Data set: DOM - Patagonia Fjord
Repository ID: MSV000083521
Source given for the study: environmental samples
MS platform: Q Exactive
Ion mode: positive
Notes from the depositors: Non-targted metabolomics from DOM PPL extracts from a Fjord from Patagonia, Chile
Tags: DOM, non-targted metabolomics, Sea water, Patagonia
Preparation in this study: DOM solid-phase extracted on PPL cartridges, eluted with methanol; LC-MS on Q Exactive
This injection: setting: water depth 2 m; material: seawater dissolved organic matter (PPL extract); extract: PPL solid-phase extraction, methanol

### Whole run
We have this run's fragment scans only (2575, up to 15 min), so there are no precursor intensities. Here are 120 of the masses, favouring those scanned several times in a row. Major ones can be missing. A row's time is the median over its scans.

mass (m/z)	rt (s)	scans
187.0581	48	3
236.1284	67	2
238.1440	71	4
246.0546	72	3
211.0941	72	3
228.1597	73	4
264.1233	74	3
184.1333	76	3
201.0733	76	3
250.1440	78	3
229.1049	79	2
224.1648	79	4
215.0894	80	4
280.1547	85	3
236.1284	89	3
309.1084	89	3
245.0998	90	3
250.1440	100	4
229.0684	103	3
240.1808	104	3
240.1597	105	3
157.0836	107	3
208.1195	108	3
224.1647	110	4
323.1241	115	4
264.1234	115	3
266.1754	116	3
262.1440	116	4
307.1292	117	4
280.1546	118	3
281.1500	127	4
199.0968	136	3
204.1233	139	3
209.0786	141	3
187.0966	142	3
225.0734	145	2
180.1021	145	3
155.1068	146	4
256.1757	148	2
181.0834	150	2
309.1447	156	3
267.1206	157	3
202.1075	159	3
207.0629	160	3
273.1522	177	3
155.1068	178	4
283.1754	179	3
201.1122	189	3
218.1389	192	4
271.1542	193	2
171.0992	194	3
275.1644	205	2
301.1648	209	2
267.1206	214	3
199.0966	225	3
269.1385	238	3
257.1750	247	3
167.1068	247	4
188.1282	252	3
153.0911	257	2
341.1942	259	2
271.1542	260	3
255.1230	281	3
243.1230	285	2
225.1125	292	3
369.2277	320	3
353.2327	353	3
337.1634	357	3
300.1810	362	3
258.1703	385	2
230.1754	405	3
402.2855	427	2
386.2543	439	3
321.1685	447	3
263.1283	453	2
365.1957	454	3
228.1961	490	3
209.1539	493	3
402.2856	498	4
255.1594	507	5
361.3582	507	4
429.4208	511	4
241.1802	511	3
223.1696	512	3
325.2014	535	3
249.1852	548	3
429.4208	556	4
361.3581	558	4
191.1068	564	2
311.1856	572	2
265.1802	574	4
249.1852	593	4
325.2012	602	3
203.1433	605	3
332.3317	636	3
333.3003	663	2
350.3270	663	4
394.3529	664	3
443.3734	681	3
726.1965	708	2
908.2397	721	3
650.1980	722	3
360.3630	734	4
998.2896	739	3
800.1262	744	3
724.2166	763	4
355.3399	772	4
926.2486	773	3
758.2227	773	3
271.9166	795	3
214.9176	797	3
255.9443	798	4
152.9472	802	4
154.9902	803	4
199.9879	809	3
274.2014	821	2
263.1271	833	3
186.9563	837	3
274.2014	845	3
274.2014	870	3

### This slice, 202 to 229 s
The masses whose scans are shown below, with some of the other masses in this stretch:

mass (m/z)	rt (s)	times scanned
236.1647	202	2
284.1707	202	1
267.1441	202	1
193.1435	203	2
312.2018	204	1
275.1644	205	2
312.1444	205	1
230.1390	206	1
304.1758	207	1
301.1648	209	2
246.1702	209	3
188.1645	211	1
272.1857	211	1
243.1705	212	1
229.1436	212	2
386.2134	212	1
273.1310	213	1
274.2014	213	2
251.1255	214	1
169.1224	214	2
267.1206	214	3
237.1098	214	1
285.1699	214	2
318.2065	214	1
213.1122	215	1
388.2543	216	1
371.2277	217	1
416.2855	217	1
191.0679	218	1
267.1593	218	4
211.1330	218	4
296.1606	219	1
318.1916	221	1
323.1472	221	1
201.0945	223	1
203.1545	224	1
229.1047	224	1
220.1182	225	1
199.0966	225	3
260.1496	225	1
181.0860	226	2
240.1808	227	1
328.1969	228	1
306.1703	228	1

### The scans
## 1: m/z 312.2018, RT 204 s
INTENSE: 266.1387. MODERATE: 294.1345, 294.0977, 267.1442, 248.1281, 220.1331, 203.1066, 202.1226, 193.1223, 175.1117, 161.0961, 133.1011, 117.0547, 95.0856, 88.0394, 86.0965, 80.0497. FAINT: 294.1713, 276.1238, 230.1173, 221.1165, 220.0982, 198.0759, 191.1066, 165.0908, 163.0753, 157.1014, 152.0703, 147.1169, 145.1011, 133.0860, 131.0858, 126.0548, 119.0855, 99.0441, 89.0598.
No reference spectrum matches. No formula scored well. Fragments with one fitting formula: 99.0441 C5H7O2+, 95.0856 C7H11+, 89.0598 C4H9O2+, 88.0394 C3H6NO2+, 86.0965 C5H12N+, 80.0497 C5H6N+. Commonly read as 86.0965 (leucine or isoleucine immonium), though other structures fit.

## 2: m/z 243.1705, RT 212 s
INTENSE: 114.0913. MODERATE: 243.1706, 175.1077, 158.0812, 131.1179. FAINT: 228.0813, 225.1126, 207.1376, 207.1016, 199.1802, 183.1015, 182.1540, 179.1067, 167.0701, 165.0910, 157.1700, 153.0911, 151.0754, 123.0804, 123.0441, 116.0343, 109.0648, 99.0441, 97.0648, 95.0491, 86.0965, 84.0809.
Likely formula C12H22N2O3 ([M+H]+, ion C12H23N2O3+). (p = 0.84). Likely class: Carboxylic acids and derivatives.
Fragment ions: 95.0491: C6H7O+; 114.0913: C6H12NO+; 131.1179: C6H15N2O+; 158.0812: C7H12NO3+; 165.0910: C10H13O2+; 175.1077: C7H15N2O3+; 243.1706: C12H23N2O3+ precursor

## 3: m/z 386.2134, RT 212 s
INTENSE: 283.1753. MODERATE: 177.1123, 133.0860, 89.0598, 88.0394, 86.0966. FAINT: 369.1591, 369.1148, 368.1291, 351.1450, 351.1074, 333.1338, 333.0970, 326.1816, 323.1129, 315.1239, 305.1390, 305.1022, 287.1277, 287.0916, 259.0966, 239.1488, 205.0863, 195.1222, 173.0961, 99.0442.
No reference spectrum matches. No formula scored well. Fragments with one fitting formula: 89.0598 C4H9O2+, 88.0394 C3H6NO2+, 86.0966 C5H12N+. Commonly read as 89.0598 (polyethylene glycol unit), though other structures fit.

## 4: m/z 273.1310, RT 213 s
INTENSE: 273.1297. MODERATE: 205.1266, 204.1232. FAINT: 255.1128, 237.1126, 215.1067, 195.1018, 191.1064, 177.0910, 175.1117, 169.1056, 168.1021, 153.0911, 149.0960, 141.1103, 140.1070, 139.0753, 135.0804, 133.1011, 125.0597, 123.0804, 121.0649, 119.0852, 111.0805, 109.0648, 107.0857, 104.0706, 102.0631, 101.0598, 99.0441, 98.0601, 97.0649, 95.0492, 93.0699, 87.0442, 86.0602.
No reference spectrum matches. No formula scored well. Fragments with one fitting formula: 168.1021 C9H14NO2+, 140.1070 C8H14NO+, 111.0805 C7H11O+, 109.0648 C7H9O+, 107.0857 C8H11+, 104.0706 C4H10NO2+, 101.0598 C5H9O2+, 98.0601 C5H8NO+, 97.0649 C6H9O+, 95.0492 C6H7O+, 93.0699 C7H9+, 87.0442 C4H7O2+, 86.0602 C4H8NO+.

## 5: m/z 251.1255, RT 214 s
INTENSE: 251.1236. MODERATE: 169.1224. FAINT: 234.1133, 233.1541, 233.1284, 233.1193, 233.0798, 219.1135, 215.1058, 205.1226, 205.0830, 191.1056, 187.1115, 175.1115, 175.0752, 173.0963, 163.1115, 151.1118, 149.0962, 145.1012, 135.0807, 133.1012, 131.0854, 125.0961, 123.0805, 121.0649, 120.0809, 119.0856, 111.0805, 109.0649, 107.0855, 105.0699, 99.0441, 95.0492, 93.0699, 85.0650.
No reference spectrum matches. No formula scored well. Neutral losses: C2H6O to 205.0830. Fragments with one fitting formula: 169.1224 C10H17O2+, 151.1118 C10H15O+, 125.0961 C8H13O+, 120.0809 C8H10N+, 111.0805 C7H11O+, 109.0649 C7H9O+, 107.0855 C8H11+, 99.0441 C5H7O2+, 95.0492 C6H7O+, 93.0699 C7H9+, 85.0650 C5H9O+. Commonly read as 120.0809 (phenylalanine immonium), though other structures fit.

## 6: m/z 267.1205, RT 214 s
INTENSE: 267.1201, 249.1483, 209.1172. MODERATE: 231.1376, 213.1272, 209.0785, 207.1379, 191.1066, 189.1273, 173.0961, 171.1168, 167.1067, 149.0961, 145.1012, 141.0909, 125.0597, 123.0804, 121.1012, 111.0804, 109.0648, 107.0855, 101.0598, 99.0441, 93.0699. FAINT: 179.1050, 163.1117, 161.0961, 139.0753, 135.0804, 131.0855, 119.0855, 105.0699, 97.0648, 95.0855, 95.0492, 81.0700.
Likely formula C12H20O5 ([M+Na]+, ion C12H20NaO5+). (p = 0.87).
Fragment ions: 81.0700: C6H9+; 93.0699: C7H9+; 95.0492: C6H7O+; 95.0855: C7H11+; 97.0648: C6H9O+; 99.0441: C5H7O2+; 101.0598: C5H9O2+; 105.0699: C8H9+; 107.0855: C8H11+; 109.0648: C7H9O+; 111.0804: C7H11O+; 119.0855: C9H11+; 125.0597: C7H9O2+; 131.0855: C10H11+; 139.0753: C8H11O2+; 141.0909: C8H13O2+; 145.1012: C11H13+; 161.0961: C11H13O+; 163.1117: C11H15O+; 167.1067: C10H15O2+; 173.0961: C12H13O+; 179.1050: C9H16NaO2+; 191.1066: C12H15O2+; 209.0785: C9H14NaO4+; 209.1172: C12H17O3+; 267.1201: C12H20NaO5+ precursor

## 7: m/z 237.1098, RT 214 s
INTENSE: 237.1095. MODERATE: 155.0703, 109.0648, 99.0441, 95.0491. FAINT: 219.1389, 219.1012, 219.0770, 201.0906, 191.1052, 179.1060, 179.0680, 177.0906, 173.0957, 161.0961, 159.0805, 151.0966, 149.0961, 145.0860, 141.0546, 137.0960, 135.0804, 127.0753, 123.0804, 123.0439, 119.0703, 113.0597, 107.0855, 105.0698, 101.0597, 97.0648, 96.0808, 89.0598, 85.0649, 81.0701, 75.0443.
Tentative composition C11H18NaO4+. Another ion of the same compound would help confirm this. (p = 0.89).
Fragment ions: 75.0443: C3H7O2+; 81.0701: C6H9+; 85.0649: C5H9O+; 89.0598: C4H9O2+; 95.0491: C6H7O+; 97.0648: C6H9O+; 99.0441: C5H7O2+; 101.0597: C5H9O2+; 105.0698: C8H9+; 107.0855: C8H11+; 109.0648: C7H9O+; 113.0597: C6H9O2+; 119.0703: C5H11O3+; 123.0439: C7H7O2+; 127.0753: C7H11O2+; 137.0960: C9H13O+; 141.0546: C7H9O3+; 145.0860: C7H13O3+; 151.0966: C6H15O4+; 155.0703: C8H11O3+; 159.0805: C11H11O+; 161.0961: C11H13O+; 177.0906: C11H13O2+; 179.0680: C8H12NaO3+; 179.1060: C11H15O2+; 191.1052: C10H16NaO2+; 237.1095: C11H18NaO4+ precursor

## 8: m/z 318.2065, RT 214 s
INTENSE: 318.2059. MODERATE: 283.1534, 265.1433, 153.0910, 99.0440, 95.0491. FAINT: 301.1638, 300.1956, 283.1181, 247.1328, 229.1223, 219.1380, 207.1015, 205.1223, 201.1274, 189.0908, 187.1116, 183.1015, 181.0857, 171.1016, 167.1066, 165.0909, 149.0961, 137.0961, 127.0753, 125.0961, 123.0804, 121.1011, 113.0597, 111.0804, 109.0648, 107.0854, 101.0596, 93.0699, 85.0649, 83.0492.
Tentative composition C19H28NO3+. (p = 0.77).
Fragment ions: 83.0492: C5H7O+; 85.0649: C5H9O+; 93.0699: C7H9+; 95.0491: C6H7O+; 99.0440: C5H7O2+; 101.0596: C5H9O2+; 107.0854: C8H11+; 109.0648: C7H9O+; 111.0804: C7H11O+; 113.0597: C6H9O2+; 125.0961: C8H13O+; 127.0753: C7H11O2+; 137.0961: C9H13O+; 153.0910: C9H13O2+; 165.0909: C10H13O2+; 167.1066: C10H15O2+; 171.1016: C9H15O3+; 181.0857: C10H13O3+; 183.1015: C10H15O3+; 187.1116: C13H15O+; 189.0908: C12H13O2+; 201.1274: C14H17O+; 205.1223: C13H17O2+; 207.1015: C12H15O3+; 219.1380: C14H19O2+; 229.1223: C15H17O2+; 247.1328: C15H19O3+; 300.1956: C19H26NO2+; 318.2059: C19H28NO3+ precursor

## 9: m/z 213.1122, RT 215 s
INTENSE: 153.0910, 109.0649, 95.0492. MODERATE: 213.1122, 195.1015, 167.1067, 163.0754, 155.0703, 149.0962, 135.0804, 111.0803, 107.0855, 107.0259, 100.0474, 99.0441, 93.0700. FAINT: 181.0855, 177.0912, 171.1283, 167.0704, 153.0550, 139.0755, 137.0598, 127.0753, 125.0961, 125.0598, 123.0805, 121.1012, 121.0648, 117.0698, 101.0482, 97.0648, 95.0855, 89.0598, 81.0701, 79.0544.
Ion formula C11H17O4+; adduct and structure open. (p = 0.99).
Fragment ions: 79.0544: C6H7+; 81.0701: C6H9+; 89.0598: C4H9O2+; 93.0700: C7H9+; 95.0492: C6H7O+; 95.0855: C7H11+; 97.0648: C6H9O+; 99.0441: C5H7O2+; 107.0855: C8H11+; 109.0649: C7H9O+; 111.0803: C7H11O+; 117.0698: C9H9+; 121.0648: C8H9O+; 125.0598: C7H9O2+; 125.0961: C8H13O+; 127.0753: C7H11O2+; 137.0598: C8H9O2+; 139.0755: C8H11O2+; 153.0550: C8H9O3+; 153.0910: C9H13O2+; 155.0703: C8H11O3+; 163.0754: C10H11O2+; 167.0704: C9H11O3+; 167.1067: C10H15O2+; 177.0912: C11H13O2+; 181.0855: C10H13O3+; 195.1015: C11H15O3+; 213.1122: C11H17O4+ precursor

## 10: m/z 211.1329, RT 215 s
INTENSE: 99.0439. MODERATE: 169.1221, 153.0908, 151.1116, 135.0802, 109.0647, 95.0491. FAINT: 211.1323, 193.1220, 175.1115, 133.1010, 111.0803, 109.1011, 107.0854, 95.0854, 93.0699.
Ion formula C12H19O3+; adduct and structure open. (p = 1.00).
Fragment ions: 93.0699: C7H9+; 95.0491: C6H7O+; 99.0439: C5H7O2+; 109.0647: C7H9O+; 151.1116: C10H15O+; 153.0908: C9H13O2+; 169.1221: C10H17O2+; 211.1323: C12H19O3+ precursor

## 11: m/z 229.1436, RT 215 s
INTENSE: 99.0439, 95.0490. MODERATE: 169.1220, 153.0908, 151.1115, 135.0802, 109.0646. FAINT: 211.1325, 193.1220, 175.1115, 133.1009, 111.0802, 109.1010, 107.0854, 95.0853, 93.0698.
Ion formula C12H21O4+; adduct and structure open. (p = 1.00).
Fragment ions: 93.0698: C7H9+; 95.0490: C6H7O+; 95.0853: C7H11+; 99.0439: C5H7O2+; 109.0646: C7H9O+; 151.1115: C10H15O+; 153.0908: C9H13O2+; 169.1220: C10H17O2+; 211.1325: C12H19O3+

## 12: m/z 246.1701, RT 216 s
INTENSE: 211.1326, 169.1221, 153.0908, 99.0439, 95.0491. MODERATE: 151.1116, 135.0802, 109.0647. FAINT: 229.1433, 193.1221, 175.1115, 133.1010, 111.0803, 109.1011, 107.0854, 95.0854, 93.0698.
Ion formula C12H24NO4+; adduct and structure open. (p = 1.00).
Fragment ions: 93.0698: C7H9+; 95.0491: C6H7O+; 95.0854: C7H11+; 99.0439: C5H7O2+; 109.0647: C7H9O+; 151.1116: C10H15O+; 153.0908: C9H13O2+; 169.1221: C10H17O2+; 175.1115: C12H15O+; 193.1221: C12H17O2+; 211.1326: C12H19O3+; 229.1433: C12H21O4+

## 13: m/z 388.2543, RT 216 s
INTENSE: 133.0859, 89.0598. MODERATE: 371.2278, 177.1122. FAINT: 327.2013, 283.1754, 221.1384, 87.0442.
Best structure, with high confidence: Octaethylene glycol, OCCOCCOCCOCCOCCOCCOCCOCCO (C16H34O9, [M+NH4]+). (p = 0.91). Likely class: Organooxygen compounds.
Ranked candidates for C16H34O9 [M+NH4]+: Octaethylene glycol, OCCOCCOCCOCCOCCOCCOCCOCCO: 0.91; none of these: 0.09
Fragment ions: 89.0598: C4H9O2+; 177.1122: C8H17O4+; 371.2278: C16H35O9+

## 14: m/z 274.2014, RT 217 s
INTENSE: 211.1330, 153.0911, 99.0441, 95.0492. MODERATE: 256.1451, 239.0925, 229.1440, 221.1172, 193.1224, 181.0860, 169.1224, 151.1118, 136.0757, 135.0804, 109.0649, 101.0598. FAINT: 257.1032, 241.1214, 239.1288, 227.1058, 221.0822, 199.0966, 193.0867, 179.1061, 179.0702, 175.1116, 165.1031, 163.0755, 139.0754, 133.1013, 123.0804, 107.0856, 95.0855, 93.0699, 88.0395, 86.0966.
Ion formula C14H28NO4+; adduct and structure open. This scan alone may not settle the call. (p = 0.94).
Fragment ions: 93.0699: C7H9+; 95.0492: C6H7O+; 95.0855: C7H11+; 99.0441: C5H7O2+; 101.0598: C5H9O2+; 107.0856: C8H11+; 109.0649: C7H9O+; 139.0754: C8H11O2+; 169.1224: C10H17O2+; 175.1116: C12H15O+; 179.1061: C11H15O2+; 193.1224: C12H17O2+; 211.1330: C12H19O3+; 229.1440: C12H21O4+

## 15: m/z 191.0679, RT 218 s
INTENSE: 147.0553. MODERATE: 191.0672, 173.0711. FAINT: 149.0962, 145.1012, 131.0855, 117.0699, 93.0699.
Ion formula C9H12NaO3+; adduct and structure open. Another ion of the same compound would help confirm this.

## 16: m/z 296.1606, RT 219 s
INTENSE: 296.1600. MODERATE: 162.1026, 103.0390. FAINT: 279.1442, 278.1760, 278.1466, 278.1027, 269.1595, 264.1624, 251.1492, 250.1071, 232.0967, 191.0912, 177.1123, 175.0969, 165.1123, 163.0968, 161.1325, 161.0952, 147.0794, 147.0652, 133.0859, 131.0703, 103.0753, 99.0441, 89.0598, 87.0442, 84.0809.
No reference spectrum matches. Ranked ion formulas (unconfirmed): C14H22N3O4+, score 0.90. If right, neutral C14H21N3O4, [M+H]+. If C14H22N3O4+: peaks explained: 250.1071 C13H16NO4+, 232.0967 C13H14NO3+, 175.0969 C8H15O4+, 162.1026 C9H12N3+, 147.0652 C6H11O4+, 131.0703 C6H11O3+, 103.0753 C5H11O2+, 103.0390 C4H7O3+, 87.0442 C4H7O2+.

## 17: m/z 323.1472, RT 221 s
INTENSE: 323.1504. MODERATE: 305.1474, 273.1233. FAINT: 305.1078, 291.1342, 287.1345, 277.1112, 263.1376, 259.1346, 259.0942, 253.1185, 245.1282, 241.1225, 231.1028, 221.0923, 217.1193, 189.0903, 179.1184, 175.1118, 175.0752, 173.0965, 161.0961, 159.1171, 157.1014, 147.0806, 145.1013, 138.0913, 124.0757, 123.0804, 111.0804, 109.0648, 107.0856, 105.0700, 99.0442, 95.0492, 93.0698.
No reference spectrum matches. No formula scored well. Fragments with one fitting formula: 159.1171 C12H15+, 157.1014 C12H13+, 145.1013 C11H13+, 138.0913 C8H12NO+, 124.0757 C7H10NO+, 111.0804 C7H11O+, 109.0648 C7H9O+, 107.0856 C8H11+, 105.0700 C8H9+, 99.0442 C5H7O2+, 95.0492 C6H7O+, 93.0698 C7H9+.

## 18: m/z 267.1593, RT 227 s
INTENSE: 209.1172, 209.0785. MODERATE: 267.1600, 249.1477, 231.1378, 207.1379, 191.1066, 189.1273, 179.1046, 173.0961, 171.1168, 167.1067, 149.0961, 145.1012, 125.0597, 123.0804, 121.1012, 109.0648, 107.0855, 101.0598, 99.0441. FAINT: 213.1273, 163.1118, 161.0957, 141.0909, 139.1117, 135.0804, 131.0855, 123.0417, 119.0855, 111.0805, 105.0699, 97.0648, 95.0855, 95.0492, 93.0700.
Likely formula C15H22O4 ([M+H]+, ion C15H23O4+). (p = 0.80).
Fragment ions: 93.0700: C7H9+; 95.0492: C6H7O+; 95.0855: C7H11+; 97.0648: C6H9O+; 99.0441: C5H7O2+; 101.0598: C5H9O2+; 105.0699: C8H9+; 107.0855: C8H11+; 109.0648: C7H9O+; 111.0805: C7H11O+; 119.0855: C9H11+; 125.0597: C7H9O2+; 131.0855: C10H11+; 139.1117: C9H15O+; 141.0909: C8H13O2+; 145.1012: C11H13+; 161.0957: C11H13O+; 163.1118: C11H15O+; 167.1067: C10H15O2+; 171.1168: C13H15+; 173.0961: C12H13O+; 189.1273: C13H17O+; 191.1066: C12H15O2+; 207.1379: C13H19O2+; 209.1172: C12H17O3+; 213.1273: C15H17O+; 231.1378: C15H19O2+; 249.1477: C15H21O3+; 267.1600: C15H23O4+ precursor

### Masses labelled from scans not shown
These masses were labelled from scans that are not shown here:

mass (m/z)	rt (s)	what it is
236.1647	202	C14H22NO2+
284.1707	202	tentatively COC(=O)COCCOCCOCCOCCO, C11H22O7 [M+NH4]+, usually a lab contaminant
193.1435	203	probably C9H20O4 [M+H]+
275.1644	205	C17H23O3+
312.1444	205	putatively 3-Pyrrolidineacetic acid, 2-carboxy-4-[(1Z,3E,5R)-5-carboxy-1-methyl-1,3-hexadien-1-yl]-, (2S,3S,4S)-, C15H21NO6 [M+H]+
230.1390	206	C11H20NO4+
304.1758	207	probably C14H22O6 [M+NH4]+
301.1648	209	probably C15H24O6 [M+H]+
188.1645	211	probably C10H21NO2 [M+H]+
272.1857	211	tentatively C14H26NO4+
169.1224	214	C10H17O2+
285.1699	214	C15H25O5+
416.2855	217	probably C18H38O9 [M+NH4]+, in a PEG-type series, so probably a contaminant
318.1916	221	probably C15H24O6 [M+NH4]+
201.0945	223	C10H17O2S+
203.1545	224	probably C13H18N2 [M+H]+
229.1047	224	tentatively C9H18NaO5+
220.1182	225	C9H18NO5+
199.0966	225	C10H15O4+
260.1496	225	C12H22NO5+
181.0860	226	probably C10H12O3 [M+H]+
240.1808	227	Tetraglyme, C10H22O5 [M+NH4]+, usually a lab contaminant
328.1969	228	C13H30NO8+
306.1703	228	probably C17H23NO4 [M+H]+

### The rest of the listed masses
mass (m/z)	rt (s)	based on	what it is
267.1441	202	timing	probably [M+H]+ of the molecule that gives 284.1707 (tentatively COC(=O)COCCOCCOCCOCCO), usually a lab contaminant
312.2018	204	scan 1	unassigned
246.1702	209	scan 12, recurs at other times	C12H24NO4+ (perhaps background, or a peak's tail)
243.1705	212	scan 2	probably C12H22N2O3 [M+H]+
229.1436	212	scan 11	C12H21O4+
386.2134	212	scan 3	unassigned
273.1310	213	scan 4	unassigned
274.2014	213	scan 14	probably C14H28NO4+
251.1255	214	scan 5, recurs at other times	unassigned (perhaps background, or a peak's tail)
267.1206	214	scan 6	probably C12H20O5 [M+Na]+
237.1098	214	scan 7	tentatively C11H18NaO4+
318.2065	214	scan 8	tentatively C19H28NO3+
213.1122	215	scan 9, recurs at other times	C11H17O4+ (perhaps background, or a peak's tail)
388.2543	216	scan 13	Octaethylene glycol, C16H34O9 [M+NH4]+, usually a lab contaminant
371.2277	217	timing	probably [M+H]+ of the molecule that gives 388.2543 (Octaethylene glycol), usually a lab contaminant
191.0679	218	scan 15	probably C9H12NaO3+
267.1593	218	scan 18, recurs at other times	probably C15H22O4 [M+H]+ (perhaps background, or a peak's tail)
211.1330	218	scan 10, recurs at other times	C12H19O3+ (perhaps background, or a peak's tail)
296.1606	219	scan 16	unassigned
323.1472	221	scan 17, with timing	probably [M+Na]+ of the molecule that gives 318.1916 (C15H24O6)

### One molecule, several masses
- At 202 s, 2 masses probably come from one molecule, tentatively COC(=O)COCCOCCOCCOCCO (C11H22O7), usually a lab contaminant: 284.1707 [M+NH4]+ and 267.1441 [M+H]+.
- At 216 s, 2 masses probably come from one molecule, Octaethylene glycol (C16H34O9), usually a lab contaminant: 388.2543 [M+NH4]+ and 371.2277 [M+H]+.
- At 221 s, 2 masses probably come from one molecule, C15H24O6: 318.1916 [M+NH4]+ and 323.1472 [M+Na]+.